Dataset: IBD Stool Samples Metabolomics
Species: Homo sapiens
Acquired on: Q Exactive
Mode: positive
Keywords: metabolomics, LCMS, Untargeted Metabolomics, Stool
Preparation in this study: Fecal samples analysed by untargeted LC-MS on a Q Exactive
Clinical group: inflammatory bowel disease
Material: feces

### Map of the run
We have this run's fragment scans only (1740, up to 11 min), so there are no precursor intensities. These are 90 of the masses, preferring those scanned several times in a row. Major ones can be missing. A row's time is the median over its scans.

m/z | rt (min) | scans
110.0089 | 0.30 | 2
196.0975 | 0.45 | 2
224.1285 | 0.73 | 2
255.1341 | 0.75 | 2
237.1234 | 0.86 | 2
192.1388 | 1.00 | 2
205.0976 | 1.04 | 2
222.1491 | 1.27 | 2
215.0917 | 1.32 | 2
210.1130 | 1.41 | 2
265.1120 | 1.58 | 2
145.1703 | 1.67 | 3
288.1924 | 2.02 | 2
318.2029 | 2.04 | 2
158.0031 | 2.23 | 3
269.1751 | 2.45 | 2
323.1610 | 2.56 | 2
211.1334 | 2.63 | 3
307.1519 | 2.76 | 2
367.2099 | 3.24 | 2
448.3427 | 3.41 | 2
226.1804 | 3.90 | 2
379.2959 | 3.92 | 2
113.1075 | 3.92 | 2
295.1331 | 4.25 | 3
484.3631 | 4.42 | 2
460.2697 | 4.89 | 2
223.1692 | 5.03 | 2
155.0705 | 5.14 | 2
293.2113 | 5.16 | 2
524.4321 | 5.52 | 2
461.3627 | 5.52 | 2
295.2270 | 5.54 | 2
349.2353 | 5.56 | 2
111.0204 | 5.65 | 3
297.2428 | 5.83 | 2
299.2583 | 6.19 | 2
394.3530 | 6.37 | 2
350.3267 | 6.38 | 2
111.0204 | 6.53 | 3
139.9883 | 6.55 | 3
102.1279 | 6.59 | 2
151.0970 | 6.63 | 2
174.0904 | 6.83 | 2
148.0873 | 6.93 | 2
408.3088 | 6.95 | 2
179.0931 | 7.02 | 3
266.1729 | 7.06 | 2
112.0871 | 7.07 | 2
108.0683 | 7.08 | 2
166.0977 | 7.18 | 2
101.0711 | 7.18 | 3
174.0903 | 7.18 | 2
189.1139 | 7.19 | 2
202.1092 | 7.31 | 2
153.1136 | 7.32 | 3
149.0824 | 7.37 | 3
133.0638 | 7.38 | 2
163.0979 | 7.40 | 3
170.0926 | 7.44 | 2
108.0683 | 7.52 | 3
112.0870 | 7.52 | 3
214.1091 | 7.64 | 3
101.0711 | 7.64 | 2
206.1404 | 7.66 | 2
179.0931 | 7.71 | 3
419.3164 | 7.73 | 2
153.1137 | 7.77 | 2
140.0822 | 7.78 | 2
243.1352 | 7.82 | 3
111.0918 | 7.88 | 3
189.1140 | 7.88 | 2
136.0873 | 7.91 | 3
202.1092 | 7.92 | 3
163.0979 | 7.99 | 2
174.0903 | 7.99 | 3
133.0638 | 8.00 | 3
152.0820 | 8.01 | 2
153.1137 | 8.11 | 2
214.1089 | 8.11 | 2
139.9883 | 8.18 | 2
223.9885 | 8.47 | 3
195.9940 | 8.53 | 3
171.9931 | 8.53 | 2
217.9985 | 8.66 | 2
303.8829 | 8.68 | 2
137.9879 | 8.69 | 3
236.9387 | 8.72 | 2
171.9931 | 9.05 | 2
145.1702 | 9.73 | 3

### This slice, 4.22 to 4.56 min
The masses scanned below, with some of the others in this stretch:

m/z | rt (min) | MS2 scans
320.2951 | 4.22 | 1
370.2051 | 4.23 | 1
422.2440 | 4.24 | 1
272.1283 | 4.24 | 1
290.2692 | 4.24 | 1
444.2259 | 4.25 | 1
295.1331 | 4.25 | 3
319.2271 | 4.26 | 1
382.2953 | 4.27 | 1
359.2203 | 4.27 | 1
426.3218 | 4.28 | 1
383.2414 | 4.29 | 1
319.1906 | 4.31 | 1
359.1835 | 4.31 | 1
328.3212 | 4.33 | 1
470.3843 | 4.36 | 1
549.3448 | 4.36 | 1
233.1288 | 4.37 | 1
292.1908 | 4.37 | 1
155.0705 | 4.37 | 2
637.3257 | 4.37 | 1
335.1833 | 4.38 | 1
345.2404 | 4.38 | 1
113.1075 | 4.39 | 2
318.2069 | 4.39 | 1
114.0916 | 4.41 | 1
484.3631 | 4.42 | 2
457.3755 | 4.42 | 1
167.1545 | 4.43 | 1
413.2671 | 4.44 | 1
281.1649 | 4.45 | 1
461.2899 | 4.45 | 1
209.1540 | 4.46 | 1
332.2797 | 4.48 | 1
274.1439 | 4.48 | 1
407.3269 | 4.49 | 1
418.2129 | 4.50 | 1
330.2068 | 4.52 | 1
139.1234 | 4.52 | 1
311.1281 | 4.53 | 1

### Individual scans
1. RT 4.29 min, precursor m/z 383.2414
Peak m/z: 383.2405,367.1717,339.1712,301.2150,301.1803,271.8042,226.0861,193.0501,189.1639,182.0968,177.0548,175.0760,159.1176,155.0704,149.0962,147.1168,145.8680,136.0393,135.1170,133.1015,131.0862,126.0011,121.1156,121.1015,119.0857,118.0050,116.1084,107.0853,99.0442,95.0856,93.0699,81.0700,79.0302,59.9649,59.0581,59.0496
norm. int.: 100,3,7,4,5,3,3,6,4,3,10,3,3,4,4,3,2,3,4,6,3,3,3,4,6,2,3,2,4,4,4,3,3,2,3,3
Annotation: Small ions: 159.1176 C12H15+, 155.0704 C8H11O3+, 149.0962 C10H13O+, 147.1168 C11H15+, 135.1170 C10H15+, 133.1015 C10H13+, 131.0862 C10H11+, 121.1015 C9H13+, 119.0857 C9H11+, 107.0853 C8H11+, 99.0442 C5H7O2+, 95.0856 C7H11+, 93.0699 C7H9+, 81.0700 C6H9+, 59.0496 C3H7O+. Formula: undetermined. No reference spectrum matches.

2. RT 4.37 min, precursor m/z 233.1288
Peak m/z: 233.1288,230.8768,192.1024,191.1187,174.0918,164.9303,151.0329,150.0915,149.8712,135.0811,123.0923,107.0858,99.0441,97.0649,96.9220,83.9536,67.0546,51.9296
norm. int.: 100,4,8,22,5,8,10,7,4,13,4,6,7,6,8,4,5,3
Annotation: Best ion formula, uncertain: C13H17N2O2+. Confidence 0.70.
Peak assignments: 233.1288 precursor; 192.1024 C11H14NO2+ loss of C2H3N; 191.1187 C11H15N2O+ loss of C2H2O; 174.0918 C11H12NO+ loss of C2H5NO; 150.0915 C9H12NO+ loss of C4H5NO; 135.0811 C9H11O+ loss of C4H6N2O; 123.0923 C7H11N2+; 107.0858 C8H11+; 99.0441 C5H7O2+; 97.0649 C6H9O+; 67.0546 C5H7+

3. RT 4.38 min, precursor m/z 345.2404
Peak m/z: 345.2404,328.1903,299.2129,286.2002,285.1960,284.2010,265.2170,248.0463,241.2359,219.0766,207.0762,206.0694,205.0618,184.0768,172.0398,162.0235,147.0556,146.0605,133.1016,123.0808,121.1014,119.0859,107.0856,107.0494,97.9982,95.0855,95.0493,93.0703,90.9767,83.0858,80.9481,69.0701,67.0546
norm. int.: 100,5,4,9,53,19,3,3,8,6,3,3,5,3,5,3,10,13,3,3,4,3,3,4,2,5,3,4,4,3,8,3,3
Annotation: Best ion formula, uncertain: C20H34NaO3+. This ion alone may not settle the call.

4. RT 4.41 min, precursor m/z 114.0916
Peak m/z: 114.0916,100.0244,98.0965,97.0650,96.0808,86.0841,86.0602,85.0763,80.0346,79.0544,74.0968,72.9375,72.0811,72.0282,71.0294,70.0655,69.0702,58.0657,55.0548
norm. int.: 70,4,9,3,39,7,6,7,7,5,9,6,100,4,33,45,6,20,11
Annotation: C6H12NO+; most likely C6H11NO as [M+H]+. No structure assigned. Confidence 0.88.
Peak assignments: 114.0916 precursor; 96.0808 C6H10N+ loss of H2O; 86.0602 C4H8NO+ loss of C2H4; 79.0544 C6H7+ loss of H2O + NH3; 72.0811 C4H10N+ loss of C2H2O; 70.0655 C4H8N+ loss of C2H4O; 69.0702 C5H9+ loss of CH3NO; 58.0657 C3H8N+ loss of C3H4O; 55.0548 C4H7+ loss of C2H5NO
Chance of each structure for C6H11NO [M+H]+: 3-iminohexan-2-one, CCCC(=N)C(C)=O, p=8%; 2-Acetylpyrrolidine, CC(=O)C1CCCN1, p=5%; 5-iminohexan-2-one, CC(=N)CCC(C)=O, p=3%; not listed, p=84%

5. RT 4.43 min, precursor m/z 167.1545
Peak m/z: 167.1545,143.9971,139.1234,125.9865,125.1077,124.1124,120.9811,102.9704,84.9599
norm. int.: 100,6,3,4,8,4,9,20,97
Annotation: Best ion formula, uncertain: C10H19N2+. The call may need more than this one scan. Much of the strong signal is not assigned to this ion.

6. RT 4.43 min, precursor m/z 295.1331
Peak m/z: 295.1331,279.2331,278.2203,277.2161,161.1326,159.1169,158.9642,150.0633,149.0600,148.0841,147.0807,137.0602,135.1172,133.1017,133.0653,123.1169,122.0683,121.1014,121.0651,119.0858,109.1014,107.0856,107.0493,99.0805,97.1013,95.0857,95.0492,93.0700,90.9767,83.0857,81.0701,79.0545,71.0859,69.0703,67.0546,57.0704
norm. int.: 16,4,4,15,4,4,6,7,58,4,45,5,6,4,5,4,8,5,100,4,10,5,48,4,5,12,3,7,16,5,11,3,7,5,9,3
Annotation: Composition C19H19O3+; not identified further. Confidence 0.94.
Peak assignments: 295.1331 precursor; 149.0600 C9H9O2+; 147.0807 C10H11O+; 137.0602 C8H9O2+; 133.0653 C9H9O+; 121.1014 C9H13+; 121.0651 C8H9O+; 109.1014 C8H13+; 107.0856 C8H11+; 107.0493 C7H7O+; 99.0805 C6H11O+; 97.1013 C7H13+; 95.0857 C7H11+; 93.0700 C7H9+; 83.0857 C6H11+; 81.0701 C6H9+; 71.0859 C5H11+; 69.0703 C5H9+; 67.0546 C5H7+

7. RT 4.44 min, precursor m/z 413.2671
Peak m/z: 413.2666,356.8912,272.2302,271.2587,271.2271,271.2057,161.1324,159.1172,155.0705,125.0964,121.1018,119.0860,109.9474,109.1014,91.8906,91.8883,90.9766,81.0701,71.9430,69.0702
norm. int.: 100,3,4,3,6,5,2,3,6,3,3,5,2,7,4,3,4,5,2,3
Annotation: Best ion formula, uncertain: C24H38NaO4+. This scan alone may not settle the call. Confidence 0.81.
Peak assignments: 413.2666 precursor; 271.2271 C16H31O3+; 271.2057 C19H27O+; 161.1324 C12H17+; 159.1172 C12H15+; 155.0705 C8H11O3+; 125.0964 C8H13O+; 121.1018 C9H13+; 119.0860 C9H11+; 109.1014 C8H13+; 81.0701 C6H9+; 69.0702 C5H9+
Chance of each structure for C24H38O4 [M+Na]+: 3a,7k-chenodeoxy-cholic-acid, CC(CCC(=O)O)C1CCC2C3C(=O)CC4CC(O)CCC4(C)C3CCC12C, p=14%; not listed, p=86%

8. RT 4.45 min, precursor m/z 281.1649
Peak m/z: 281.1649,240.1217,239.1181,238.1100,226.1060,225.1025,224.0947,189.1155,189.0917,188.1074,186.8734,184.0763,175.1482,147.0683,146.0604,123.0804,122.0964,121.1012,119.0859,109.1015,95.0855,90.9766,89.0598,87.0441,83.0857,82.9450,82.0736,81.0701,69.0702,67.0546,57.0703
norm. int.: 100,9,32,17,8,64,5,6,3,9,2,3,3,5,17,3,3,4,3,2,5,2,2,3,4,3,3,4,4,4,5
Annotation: Best ion formula, uncertain: C18H21N2O+. Confidence 0.73.
Peak assignments: 281.1649 precursor; 239.1181 C15H15N2O+ loss of C3H6; 238.1100 C15H14N2O+•; 225.1025 C14H13N2O+ loss of C4H8; 188.1074 C12H14NO+ loss of C6H7N; 184.0763 C12H10NO+ loss of C6H11N; 146.0604 C9H8NO+; 122.0964 C8H12N+; 121.1012 C9H13+; 119.0859 C9H11+; 95.0855 C7H11+; 83.0857 C6H11+; 81.0701 C6H9+; 69.0702 C5H9+; 67.0546 C5H7+; 57.0703 C4H9+

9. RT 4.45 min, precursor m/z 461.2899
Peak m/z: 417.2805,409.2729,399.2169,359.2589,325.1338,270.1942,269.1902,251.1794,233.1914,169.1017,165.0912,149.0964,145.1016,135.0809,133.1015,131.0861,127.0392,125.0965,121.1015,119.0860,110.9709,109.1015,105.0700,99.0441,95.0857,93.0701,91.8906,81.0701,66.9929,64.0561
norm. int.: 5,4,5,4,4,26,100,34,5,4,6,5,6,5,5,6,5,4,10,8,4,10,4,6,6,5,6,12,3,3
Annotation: C27H41O6+; most likely C27H40O6 as [M+H]+. No structure assigned. Confidence 0.71. Class: Steroids and steroid derivatives.
Peak assignments: 399.2169 C24H31O5+; 359.2589 C23H35O3+; 269.1902 C19H25O+; 251.1794 C19H23+; 233.1914 C16H25O+; 169.1017 C13H13+; 165.0912 C10H13O2+; 149.0964 C10H13O+; 145.1016 C11H13+; 135.0809 C9H11O+; 133.1015 C10H13+; 131.0861 C10H11+; 127.0392 C6H7O3+; 125.0965 C8H13O+; 121.1015 C9H13+; 119.0860 C9H11+; 109.1015 C8H13+; 105.0700 C8H9+; 99.0441 C5H7O2+; 95.0857 C7H11+; 93.0701 C7H9+; 81.0701 C6H9+

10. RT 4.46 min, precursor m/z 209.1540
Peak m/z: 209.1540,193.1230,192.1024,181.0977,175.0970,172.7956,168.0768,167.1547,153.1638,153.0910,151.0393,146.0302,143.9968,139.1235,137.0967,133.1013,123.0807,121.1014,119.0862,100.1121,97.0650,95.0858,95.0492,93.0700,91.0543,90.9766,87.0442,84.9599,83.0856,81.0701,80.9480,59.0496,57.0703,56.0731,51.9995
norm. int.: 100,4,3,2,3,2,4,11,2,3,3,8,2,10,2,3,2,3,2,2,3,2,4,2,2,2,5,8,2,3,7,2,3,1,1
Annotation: Composition C13H21O2+; not identified further. This scan alone may not settle the call.

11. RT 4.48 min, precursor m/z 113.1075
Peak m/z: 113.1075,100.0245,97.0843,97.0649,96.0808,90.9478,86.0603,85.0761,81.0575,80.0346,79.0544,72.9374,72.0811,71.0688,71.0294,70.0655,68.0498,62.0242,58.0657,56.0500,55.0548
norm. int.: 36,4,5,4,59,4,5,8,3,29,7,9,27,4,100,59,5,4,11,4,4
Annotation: C6H13N2+; most likely C6H12N2 as [M+H]+. No structure assigned. Confidence 0.90.
Peak assignments: 113.1075 precursor; 96.0808 C6H10N+ loss of NH3; 85.0761 C4H9N2+ loss of C2H4; 72.0811 C4H10N+ loss of C2H3N; 70.0655 C4H8N+ loss of C2H5N; 68.0498 C4H6N+ loss of C2H7N; 58.0657 C3H8N+ loss of C3H5N; 55.0548 C4H7+ loss of C2H6N2

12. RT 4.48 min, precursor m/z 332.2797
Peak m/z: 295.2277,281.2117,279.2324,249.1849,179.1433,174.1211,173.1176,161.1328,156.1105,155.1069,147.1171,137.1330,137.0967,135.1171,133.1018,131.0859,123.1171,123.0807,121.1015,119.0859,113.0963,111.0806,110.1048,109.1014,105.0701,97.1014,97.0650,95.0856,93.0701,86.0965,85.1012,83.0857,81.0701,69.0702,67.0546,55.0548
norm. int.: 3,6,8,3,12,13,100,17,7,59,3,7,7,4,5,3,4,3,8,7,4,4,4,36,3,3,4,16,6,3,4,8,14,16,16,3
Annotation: C18H38NO4+; most likely C18H34O4 as [M+NH4]+. No structure assigned. Confidence 0.86. Class: Fatty Acyls.
Peak assignments: 279.2324 C18H31O2+ loss of 2 H2O + NH3; 179.1433 C12H19O+; 173.1176 C9H17O3+; 161.1328 C12H17+; 155.1069 C9H15O2+; 137.1330 C10H17+; 137.0967 C9H13O+; 135.1171 C10H15+; 133.1018 C10H13+; 121.1015 C9H13+; 119.0859 C9H11+; 113.0963 C7H13O+; 109.1014 C8H13+; 95.0856 C7H11+; 93.0701 C7H9+; 85.1012 C6H13+; 83.0857 C6H11+; 81.0701 C6H9+; 69.0702 C5H9+; 67.0546 C5H7+

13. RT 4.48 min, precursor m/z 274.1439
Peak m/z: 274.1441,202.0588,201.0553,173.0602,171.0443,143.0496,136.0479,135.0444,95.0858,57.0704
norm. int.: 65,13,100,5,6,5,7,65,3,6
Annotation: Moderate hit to Piperlonguminine, CC(C)CNC(=O)C=CC=Cc1ccc2c(c1)OCO2; C16H19NO3 as [M+H]+. The formula is firmer than the structure. Belongs to Organoheterocyclic compounds / Benzodioxoles.
Peak assignments: 274.1441 precursor; 201.0553 C12H9O3+ loss of C4H11N; 173.0602 C11H9O2+; 171.0443 C11H7O2+; 143.0496 C10H7O+; 135.0444 C8H7O2+; 57.0704 C4H9+

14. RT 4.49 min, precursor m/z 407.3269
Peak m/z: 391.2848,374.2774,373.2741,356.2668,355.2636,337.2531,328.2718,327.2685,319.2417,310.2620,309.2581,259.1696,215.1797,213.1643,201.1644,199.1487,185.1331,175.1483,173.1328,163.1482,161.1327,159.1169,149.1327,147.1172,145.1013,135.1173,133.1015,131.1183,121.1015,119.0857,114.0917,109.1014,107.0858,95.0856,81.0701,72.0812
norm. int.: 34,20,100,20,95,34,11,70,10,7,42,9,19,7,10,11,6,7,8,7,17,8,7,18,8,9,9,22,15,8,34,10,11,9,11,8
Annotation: Composition C24H43N2O3+; not identified further. This scan alone may not settle the call. Much of the strong signal is not assigned to this ion.

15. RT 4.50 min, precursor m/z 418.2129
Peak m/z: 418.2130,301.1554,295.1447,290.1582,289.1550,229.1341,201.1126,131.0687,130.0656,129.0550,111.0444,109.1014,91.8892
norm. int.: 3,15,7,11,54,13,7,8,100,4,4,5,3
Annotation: C25H28N3O3+; most likely C25H27N3O3 as [M+H]+. No structure assigned. Confidence 0.86.
Peak assignments: 418.2130 precursor; 301.1554 C17H21N2O3+; 295.1447 C18H19N2O2+; 289.1550 C16H21N2O3+; 229.1341 C14H17N2O+; 130.0656 C9H8N+; 129.0550 C6H9O3+; 111.0444 C6H7O2+; 109.1014 C8H13+

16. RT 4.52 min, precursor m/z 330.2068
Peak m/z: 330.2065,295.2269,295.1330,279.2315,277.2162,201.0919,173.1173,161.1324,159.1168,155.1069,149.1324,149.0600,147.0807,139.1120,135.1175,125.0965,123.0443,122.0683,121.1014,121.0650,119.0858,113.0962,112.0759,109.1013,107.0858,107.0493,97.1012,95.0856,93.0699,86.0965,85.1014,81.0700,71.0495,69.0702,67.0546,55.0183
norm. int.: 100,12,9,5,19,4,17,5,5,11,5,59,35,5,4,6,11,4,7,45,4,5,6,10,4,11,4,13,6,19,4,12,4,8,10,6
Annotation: Composition C20H28NO3+; not identified further. Confidence 0.98.
Peak assignments: 330.2065 precursor; 201.0919 C13H13O2+; 173.1173 C9H17O3+; 161.1324 C12H17+; 159.1168 C12H15+; 155.1069 C9H15O2+; 149.1324 C11H17+; 149.0600 C9H9O2+; 147.0807 C10H11O+; 139.1120 C9H15O+; 135.1175 C10H15+; 125.0965 C8H13O+; 123.0443 C7H7O2+; 121.1014 C9H13+; 121.0650 C8H9O+; 119.0858 C9H11+; 113.0962 C7H13O+; 112.0759 C6H10NO+; 109.1013 C8H13+; 107.0858 C8H11+; 107.0493 C7H7O+; 97.1012 C7H13+; 95.0856 C7H11+; 93.0699 C7H9+; 86.0965 C5H12N+; 85.1014 C6H13+; 81.0700 C6H9+; 71.0495 C4H7O+; 69.0702 C5H9+; 67.0546 C5H7+; 55.0183 C3H3O+

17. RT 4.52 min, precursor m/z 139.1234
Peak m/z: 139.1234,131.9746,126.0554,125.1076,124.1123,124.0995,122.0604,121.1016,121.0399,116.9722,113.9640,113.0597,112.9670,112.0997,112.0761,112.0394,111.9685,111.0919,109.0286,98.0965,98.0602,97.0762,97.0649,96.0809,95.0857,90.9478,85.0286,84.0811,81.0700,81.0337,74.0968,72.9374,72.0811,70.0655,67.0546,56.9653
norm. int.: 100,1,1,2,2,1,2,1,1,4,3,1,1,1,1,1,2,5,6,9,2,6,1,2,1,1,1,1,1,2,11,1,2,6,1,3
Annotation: Best ion formula, uncertain: C8H15N2+. This scan alone may not settle the call. Confidence 0.87.
Peak assignments: 139.1234 precursor; 125.1076 C7H13N2+ loss of CH2; 111.0919 C6H11N2+ loss of C2H4; 98.0965 C6H12N+ loss of C2H3N; 97.0762 C5H9N2+ loss of C3H6; 96.0809 C6H10N+ loss of C2H5N; 95.0857 C7H11+ loss of CH4N2; 84.0811 C5H10N+ loss of C3H5N; 81.0700 C6H9+ loss of C2H6N2; 74.0968 C4H12N+ loss of C4H3N; 72.0811 C4H10N+ loss of C4H5N; 70.0655 C4H8N+ loss of C4H7N; 67.0546 C5H7+ loss of C3H8N2

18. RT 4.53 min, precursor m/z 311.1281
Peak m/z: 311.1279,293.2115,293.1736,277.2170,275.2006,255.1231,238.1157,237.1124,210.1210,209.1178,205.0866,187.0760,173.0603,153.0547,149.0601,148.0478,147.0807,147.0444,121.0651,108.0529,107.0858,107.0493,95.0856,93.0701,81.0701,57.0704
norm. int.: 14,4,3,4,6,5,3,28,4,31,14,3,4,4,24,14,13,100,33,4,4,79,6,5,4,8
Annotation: Tentatively 5-hydroxy-1,7-bis(4-hydroxyphenyl)hepta-4,6-dien-3-one, O=C(C=C(O)C=Cc1ccc(O)cc1)CCc1ccc(O)cc1 or a related isomer (C19H18O4, [M+H]+). Confidence 0.50.
Peak assignments: 311.1279 precursor; 205.0866 C12H13O3+; 173.0603 C11H9O2+; 149.0601 C9H9O2+; 147.0807 C10H11O+; 147.0444 C9H7O2+; 121.0651 C8H9O+; 107.0858 C8H11+; 107.0493 C7H7O+; 95.0856 C7H11+; 93.0701 C7H9+; 81.0701 C6H9+; 57.0704 C4H9+
Chance of each structure for C19H18O4 [M+H]+: 5-hydroxy-1,7-bis(4-hydroxyphenyl)hepta-4,6-dien-3-one, O=C(C=C(O)C=Cc1ccc(O)cc1)CCc1ccc(O)cc1, p=40%; not listed, p=60%

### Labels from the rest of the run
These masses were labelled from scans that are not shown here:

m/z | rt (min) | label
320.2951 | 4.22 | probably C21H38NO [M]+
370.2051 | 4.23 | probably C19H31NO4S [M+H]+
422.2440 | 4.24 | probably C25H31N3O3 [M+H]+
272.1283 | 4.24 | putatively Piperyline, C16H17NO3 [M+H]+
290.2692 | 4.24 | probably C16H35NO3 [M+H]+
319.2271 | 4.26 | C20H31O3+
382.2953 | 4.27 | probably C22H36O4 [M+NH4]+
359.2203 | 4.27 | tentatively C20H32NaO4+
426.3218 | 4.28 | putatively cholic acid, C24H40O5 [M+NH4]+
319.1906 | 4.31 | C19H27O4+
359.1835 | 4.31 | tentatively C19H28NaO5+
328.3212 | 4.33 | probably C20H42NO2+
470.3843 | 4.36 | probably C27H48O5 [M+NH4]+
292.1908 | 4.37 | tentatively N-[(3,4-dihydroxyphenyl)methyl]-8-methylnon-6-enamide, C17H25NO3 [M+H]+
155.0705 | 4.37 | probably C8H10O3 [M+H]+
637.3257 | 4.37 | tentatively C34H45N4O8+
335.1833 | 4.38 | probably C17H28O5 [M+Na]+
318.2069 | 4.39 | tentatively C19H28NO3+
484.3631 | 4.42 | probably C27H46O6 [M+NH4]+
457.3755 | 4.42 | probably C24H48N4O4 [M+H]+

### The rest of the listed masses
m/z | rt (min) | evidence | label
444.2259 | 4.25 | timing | probably [M+Na]+ of the molecule that gives 422.2440 (C25H31N3O3)
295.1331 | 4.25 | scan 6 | C19H19O3+
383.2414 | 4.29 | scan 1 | unknown
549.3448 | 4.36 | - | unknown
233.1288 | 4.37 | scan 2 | tentatively C13H17N2O2+
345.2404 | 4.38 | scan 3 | tentatively C20H34NaO3+
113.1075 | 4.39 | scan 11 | probably C6H12N2 [M+H]+
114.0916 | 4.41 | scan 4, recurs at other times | probably C6H11NO [M+H]+ (perhaps background, or a peak's tail)
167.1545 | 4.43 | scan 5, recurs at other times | tentatively C10H19N2+ (the spectrum may be mixed) (perhaps background, or a peak's tail)
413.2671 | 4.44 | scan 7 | tentatively C24H38NaO4+
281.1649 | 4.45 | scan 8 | tentatively C18H21N2O+
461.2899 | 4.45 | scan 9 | probably C27H40O6 [M+H]+
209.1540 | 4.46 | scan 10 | probably C13H21O2+
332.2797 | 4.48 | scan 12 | probably C18H34O4 [M+NH4]+
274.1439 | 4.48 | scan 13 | tentatively Piperlonguminine or an isomer, C16H19NO3 [M+H]+
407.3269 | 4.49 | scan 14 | probably C24H43N2O3+ (the spectrum may be mixed)
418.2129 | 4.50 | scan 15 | probably C25H27N3O3 [M+H]+
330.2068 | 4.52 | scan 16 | C20H28NO3+
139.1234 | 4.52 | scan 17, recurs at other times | tentatively C8H15N2+ (perhaps background, or a peak's tail)
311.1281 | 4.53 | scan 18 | tentatively 5-hydroxy-1,7-bis(4-hydroxyphenyl)hepta-4,6-dien-3-one or an isomer, C19H18O4 [M+H]+

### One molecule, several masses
- At 4.24 min, 2 masses probably come from one molecule, C25H31N3O3: 422.2440 [M+H]+ and 444.2259 [M+Na]+.